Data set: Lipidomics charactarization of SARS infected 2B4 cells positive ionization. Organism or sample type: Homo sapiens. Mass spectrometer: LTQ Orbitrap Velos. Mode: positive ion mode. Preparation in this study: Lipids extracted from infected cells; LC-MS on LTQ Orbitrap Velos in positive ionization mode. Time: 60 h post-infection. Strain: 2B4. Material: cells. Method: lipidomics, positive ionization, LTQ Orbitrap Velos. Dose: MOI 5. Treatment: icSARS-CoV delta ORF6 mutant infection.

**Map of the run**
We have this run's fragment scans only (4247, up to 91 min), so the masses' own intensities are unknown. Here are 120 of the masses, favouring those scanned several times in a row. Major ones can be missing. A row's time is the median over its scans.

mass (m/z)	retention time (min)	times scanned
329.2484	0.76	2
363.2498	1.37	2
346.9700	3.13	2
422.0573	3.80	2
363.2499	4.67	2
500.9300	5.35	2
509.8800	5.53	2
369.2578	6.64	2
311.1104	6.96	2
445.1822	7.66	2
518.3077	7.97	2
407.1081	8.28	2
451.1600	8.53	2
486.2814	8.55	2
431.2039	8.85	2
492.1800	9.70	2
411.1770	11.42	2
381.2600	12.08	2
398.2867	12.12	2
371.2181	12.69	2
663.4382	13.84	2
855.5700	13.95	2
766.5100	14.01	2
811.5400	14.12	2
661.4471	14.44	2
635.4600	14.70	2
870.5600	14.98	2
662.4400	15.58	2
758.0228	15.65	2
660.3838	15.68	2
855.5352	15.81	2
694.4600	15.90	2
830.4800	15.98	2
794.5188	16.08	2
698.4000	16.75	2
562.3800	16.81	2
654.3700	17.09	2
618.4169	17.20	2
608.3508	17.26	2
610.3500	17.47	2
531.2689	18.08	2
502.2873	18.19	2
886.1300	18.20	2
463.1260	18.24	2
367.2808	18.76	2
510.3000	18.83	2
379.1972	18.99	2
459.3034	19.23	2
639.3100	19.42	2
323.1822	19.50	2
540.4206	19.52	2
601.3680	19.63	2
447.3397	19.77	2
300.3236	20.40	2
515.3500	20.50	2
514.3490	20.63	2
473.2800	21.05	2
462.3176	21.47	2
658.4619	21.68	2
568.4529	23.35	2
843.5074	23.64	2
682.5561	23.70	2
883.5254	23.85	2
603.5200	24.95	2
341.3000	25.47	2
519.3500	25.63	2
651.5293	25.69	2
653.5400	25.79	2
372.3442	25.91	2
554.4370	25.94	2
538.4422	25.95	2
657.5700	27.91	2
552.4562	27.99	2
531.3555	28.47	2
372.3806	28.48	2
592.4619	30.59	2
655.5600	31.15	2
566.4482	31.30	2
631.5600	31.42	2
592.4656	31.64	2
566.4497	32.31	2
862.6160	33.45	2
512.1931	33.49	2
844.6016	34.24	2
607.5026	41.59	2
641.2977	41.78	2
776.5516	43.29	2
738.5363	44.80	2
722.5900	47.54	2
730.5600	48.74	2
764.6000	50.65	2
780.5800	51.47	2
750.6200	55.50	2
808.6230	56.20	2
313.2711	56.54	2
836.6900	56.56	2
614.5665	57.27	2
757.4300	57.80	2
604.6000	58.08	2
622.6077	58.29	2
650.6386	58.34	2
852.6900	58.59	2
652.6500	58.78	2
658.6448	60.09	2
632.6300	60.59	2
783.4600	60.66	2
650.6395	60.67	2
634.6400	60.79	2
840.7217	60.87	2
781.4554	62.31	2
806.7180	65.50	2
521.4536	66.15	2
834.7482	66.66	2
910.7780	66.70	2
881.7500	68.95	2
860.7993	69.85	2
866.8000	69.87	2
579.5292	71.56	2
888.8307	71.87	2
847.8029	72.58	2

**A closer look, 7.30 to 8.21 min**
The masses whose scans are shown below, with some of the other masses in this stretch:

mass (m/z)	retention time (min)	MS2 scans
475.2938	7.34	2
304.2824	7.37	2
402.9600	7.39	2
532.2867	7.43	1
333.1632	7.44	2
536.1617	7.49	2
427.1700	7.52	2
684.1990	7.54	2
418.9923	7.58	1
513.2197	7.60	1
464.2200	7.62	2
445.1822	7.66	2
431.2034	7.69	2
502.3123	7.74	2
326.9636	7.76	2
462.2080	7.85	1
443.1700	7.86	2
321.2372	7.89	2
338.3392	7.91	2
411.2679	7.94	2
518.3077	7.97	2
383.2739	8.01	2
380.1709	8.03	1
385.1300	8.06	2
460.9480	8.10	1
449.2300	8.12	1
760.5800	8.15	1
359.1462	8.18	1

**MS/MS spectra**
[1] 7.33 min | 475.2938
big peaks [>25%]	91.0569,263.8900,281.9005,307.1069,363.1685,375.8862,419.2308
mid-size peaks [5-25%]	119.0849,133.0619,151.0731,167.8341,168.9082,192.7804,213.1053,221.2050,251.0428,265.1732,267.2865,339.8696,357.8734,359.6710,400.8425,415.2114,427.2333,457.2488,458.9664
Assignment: Ion formula probably C28H44O4P+.
Annotated peaks:
  119.0849 = C9H11+
  307.1069 = C16H20O4P+
  363.1685 = C20H28O4P+
  419.2308 = C24H36O4P+ (C4H8 lost)
Structure candidates for C28H43O4P [M+H]+, most likely first:
  0.21 CC(C)(C)CC(C)(C)c1ccc(OP(=O)(O)Oc2ccc(C(C)(C)CC(C)(C)C)cc2)cc1
  0.09 bis(2,4-ditert-butylphenyl) hydrogen phosphate, CC(C)(C)c1ccc(OP(=O)(O)Oc2ccc(C(C)(C)C)cc2C(C)(C)C)c(C(C)(C)C)c1
  0.05 bis(4-octylphenyl) hydrogen phosphate, CCCCCCCCc1ccc(OP(=O)(O)Oc2ccc(CCCCCCCC)cc2)cc1
  0.03 CC(C)(C)CC(C)(C)c1ccccc1OP(=O)(O)Oc1ccccc1C(C)(C)CC(C)(C)C
  0.62 something else

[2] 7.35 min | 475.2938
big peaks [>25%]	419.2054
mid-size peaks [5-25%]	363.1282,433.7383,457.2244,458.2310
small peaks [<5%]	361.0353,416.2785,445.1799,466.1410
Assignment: Ion formula probably C28H44O4P+. A better scan would help confirm this. Much of the strong signal is not assigned to this ion.

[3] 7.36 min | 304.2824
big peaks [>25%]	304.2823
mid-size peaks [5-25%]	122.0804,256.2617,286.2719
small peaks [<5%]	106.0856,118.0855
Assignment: [M+H]+ of C17H37NO3; a weak lead is N,N-bis(2-hydroxyethyl)tridecan-1-amine oxide, CCCCCCCCCCCCC[N+]([O-])(CCO)CCO or something close to it. Likely class: Organonitrogen compounds.
Annotated peaks:
  106.0856 = C4H12NO2+
  118.0855 = C5H12NO2+
  122.0804 = C4H12NO3+
  256.2617 = C16H34NO+ (CH4O2 lost)
  286.2719 = C17H36NO2+ (H2O lost)
  304.2823 = precursor
Structure candidates for C17H37NO3 [M+H]+, most likely first:
  0.39 N,N-bis(2-hydroxyethyl)tridecan-1-amine oxide, CCCCCCCCCCCCC[N+]([O-])(CCO)CCO
  0.61 something else

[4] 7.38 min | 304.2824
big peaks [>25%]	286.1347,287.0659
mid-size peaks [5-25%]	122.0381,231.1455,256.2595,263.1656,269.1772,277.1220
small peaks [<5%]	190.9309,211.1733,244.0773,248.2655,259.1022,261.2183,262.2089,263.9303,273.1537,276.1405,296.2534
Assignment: Ion formula C17H38NO3+; adduct and structure open. A better scan would help confirm this. Much of the strong signal is not assigned to this ion.

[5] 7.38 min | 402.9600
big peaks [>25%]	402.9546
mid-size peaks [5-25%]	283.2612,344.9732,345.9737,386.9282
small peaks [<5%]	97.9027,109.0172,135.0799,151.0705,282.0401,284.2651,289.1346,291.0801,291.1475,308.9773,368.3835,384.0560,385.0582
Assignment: Reads as inorganic or metal-containing ion. A better scan would help confirm this.

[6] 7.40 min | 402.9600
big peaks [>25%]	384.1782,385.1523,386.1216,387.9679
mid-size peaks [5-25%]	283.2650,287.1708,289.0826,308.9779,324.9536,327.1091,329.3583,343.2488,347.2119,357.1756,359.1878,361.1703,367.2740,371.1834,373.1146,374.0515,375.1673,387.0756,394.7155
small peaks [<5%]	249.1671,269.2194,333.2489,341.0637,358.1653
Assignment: Reads as inorganic or metal-containing ion. A better scan would help confirm this.

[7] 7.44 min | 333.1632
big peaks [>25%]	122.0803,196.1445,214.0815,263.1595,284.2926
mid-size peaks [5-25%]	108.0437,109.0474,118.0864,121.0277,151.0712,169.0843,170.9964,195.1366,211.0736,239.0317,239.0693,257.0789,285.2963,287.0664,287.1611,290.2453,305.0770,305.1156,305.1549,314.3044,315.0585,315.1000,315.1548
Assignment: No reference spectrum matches. No confident formula. Small ions: 122.0803 C4H12NO3+, 108.0437 C6H6NO+.

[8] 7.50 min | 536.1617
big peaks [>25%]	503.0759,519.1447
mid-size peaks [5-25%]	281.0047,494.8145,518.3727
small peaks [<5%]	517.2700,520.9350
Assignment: Reads as siloxane background ion. A better scan would help confirm this.

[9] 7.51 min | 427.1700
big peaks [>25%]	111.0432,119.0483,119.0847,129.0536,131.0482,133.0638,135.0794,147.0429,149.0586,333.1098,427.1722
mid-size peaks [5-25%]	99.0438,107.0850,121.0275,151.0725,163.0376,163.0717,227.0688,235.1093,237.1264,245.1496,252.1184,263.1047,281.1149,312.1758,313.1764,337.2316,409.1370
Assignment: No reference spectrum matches. Tentative formulas, best first: C24H27O7+ 0.15; C22H28NaO7+ 0.09. Precursor loses C6H10O4 to 281.1149. Small ions: 135.0794 C9H11O+, 129.0536 C6H9O3+, 119.0847 C9H11+, 111.0432 C6H7O2+, 107.0850 C8H11+, 99.0438 C5H7O2+.

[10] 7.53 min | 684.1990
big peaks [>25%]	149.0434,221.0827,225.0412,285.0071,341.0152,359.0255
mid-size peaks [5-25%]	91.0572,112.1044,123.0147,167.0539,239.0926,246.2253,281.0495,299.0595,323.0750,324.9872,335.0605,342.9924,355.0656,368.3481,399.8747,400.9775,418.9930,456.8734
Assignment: Reads as siloxane background ion.

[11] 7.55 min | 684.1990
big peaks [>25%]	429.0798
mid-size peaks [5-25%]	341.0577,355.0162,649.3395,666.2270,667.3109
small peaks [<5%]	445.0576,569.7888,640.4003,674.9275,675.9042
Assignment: Reads as siloxane background ion. A better scan would help confirm this.

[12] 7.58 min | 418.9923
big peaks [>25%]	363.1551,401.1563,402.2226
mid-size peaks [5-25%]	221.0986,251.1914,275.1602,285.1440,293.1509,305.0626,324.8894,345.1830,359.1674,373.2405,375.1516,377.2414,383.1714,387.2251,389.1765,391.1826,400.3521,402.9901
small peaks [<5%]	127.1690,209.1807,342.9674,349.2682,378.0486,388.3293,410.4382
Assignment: Reads as inorganic or metal-containing ion. A better scan would help confirm this.

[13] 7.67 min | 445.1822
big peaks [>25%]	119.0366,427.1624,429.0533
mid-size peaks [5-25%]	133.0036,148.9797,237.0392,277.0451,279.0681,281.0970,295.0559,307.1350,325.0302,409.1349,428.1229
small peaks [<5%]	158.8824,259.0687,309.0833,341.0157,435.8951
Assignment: Ion formula C24H29O8+; adduct and structure open. A better scan would help confirm this. Much of the strong signal is not assigned to this ion.

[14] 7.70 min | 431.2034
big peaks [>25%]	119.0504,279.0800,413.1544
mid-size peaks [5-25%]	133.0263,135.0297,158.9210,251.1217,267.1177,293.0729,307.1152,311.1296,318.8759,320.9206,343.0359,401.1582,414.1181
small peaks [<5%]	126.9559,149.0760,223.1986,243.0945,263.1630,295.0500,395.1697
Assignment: Ion formula C24H31O7+; adduct and structure open. A better scan would help confirm this. Much of the strong signal is not assigned to this ion.

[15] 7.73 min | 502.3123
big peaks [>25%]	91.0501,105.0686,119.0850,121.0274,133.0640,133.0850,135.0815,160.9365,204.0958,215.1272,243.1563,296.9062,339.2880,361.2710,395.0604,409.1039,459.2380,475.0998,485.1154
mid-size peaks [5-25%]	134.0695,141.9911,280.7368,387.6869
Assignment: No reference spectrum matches. Tentative formulas, best first: C29H44NO6+ 0.57. Assuming C29H44NO6+: fragment formulas: 361.2710 C23H37O3+, 339.2880 C21H39O3+, 243.1563 C13H23O4+, 215.1272 C11H19O4+, 133.0640 C9H9O+, 121.0274 C7H5O2+, 119.0850 C9H11+, 105.0686 C8H9+.

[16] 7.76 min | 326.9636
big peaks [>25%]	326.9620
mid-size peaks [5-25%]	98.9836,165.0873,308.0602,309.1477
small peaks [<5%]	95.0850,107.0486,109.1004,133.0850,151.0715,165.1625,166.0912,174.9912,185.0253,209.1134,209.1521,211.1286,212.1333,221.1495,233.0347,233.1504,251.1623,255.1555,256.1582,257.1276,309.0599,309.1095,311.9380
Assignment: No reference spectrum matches. No confident formula. Small ions: 109.1004 C8H13+, 107.0486 C7H7O+, 95.0850 C7H11+.

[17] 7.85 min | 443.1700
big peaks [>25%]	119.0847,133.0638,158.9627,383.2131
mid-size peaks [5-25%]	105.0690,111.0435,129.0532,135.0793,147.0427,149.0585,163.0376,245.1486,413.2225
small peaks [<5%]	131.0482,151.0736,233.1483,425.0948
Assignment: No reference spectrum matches. No confident formula. Small ions: 135.0793 C9H11O+, 119.0847 C9H11+, 111.0435 C6H7O2+, 105.0690 C8H9+.

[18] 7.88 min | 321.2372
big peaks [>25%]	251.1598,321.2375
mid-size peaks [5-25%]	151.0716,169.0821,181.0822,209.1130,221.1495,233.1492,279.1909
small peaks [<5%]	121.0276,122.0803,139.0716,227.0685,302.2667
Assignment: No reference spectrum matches. Tentative formulas, best first: C18H34NaO3+ 0.11.

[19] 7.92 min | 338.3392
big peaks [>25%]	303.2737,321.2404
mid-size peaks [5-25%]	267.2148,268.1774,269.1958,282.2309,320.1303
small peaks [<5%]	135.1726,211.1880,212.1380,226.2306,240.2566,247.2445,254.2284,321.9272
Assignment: Ion formula C22H44NO+; adduct and structure open. A better scan would help confirm this. Much of the strong signal is not assigned to this ion.

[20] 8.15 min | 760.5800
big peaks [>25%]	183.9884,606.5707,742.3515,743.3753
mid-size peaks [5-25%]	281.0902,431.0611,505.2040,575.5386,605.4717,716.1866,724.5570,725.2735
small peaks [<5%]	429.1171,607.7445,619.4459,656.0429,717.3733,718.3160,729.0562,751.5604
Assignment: Ion formula probably C42H83NO8P+.

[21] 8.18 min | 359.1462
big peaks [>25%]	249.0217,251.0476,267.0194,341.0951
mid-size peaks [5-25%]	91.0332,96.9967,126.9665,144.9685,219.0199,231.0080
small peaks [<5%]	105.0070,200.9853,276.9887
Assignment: Ion formula probably C20H23O6+. A better scan would help confirm this. Much of the strong signal is not assigned to this ion.

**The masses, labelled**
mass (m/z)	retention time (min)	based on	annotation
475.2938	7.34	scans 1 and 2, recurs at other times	tentatively C28H44O4P+ (perhaps background, or a peak's tail)
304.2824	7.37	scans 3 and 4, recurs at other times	tentatively N,N-bis(2-hydroxyethyl)tridecan-1-amine oxide or an isomer, C17H37NO3 [M+H]+, usually a lab contaminant (perhaps background, or a peak's tail)
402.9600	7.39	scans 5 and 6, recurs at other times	probably an inorganic or metal-containing ion (perhaps background, or a peak's tail)
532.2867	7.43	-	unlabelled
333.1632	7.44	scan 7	unlabelled
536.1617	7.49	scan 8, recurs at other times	probably a siloxane background ion (perhaps background, or a peak's tail)
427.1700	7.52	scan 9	unlabelled
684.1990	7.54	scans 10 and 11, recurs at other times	probably a siloxane background ion (perhaps background, or a peak's tail)
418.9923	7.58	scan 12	probably an inorganic or metal-containing ion
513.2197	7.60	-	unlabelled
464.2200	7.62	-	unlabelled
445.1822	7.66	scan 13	probably C24H29O8+ (the spectrum may be mixed)
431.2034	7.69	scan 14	probably C24H31O7+ (the spectrum may be mixed)
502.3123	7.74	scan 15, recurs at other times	unlabelled (perhaps background, or a peak's tail)
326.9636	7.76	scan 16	unlabelled
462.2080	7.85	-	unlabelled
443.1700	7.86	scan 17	unlabelled
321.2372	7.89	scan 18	unlabelled
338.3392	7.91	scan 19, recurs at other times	probably C22H44NO+ (the spectrum may be mixed) (perhaps background, or a peak's tail)
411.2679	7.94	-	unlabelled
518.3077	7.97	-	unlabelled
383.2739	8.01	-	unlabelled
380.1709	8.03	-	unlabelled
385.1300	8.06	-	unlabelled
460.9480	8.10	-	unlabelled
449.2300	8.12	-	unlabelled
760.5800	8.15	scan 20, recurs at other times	tentatively C42H83NO8P+ (perhaps background, or a peak's tail)
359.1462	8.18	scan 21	tentatively C20H23O6+ (the spectrum may be mixed)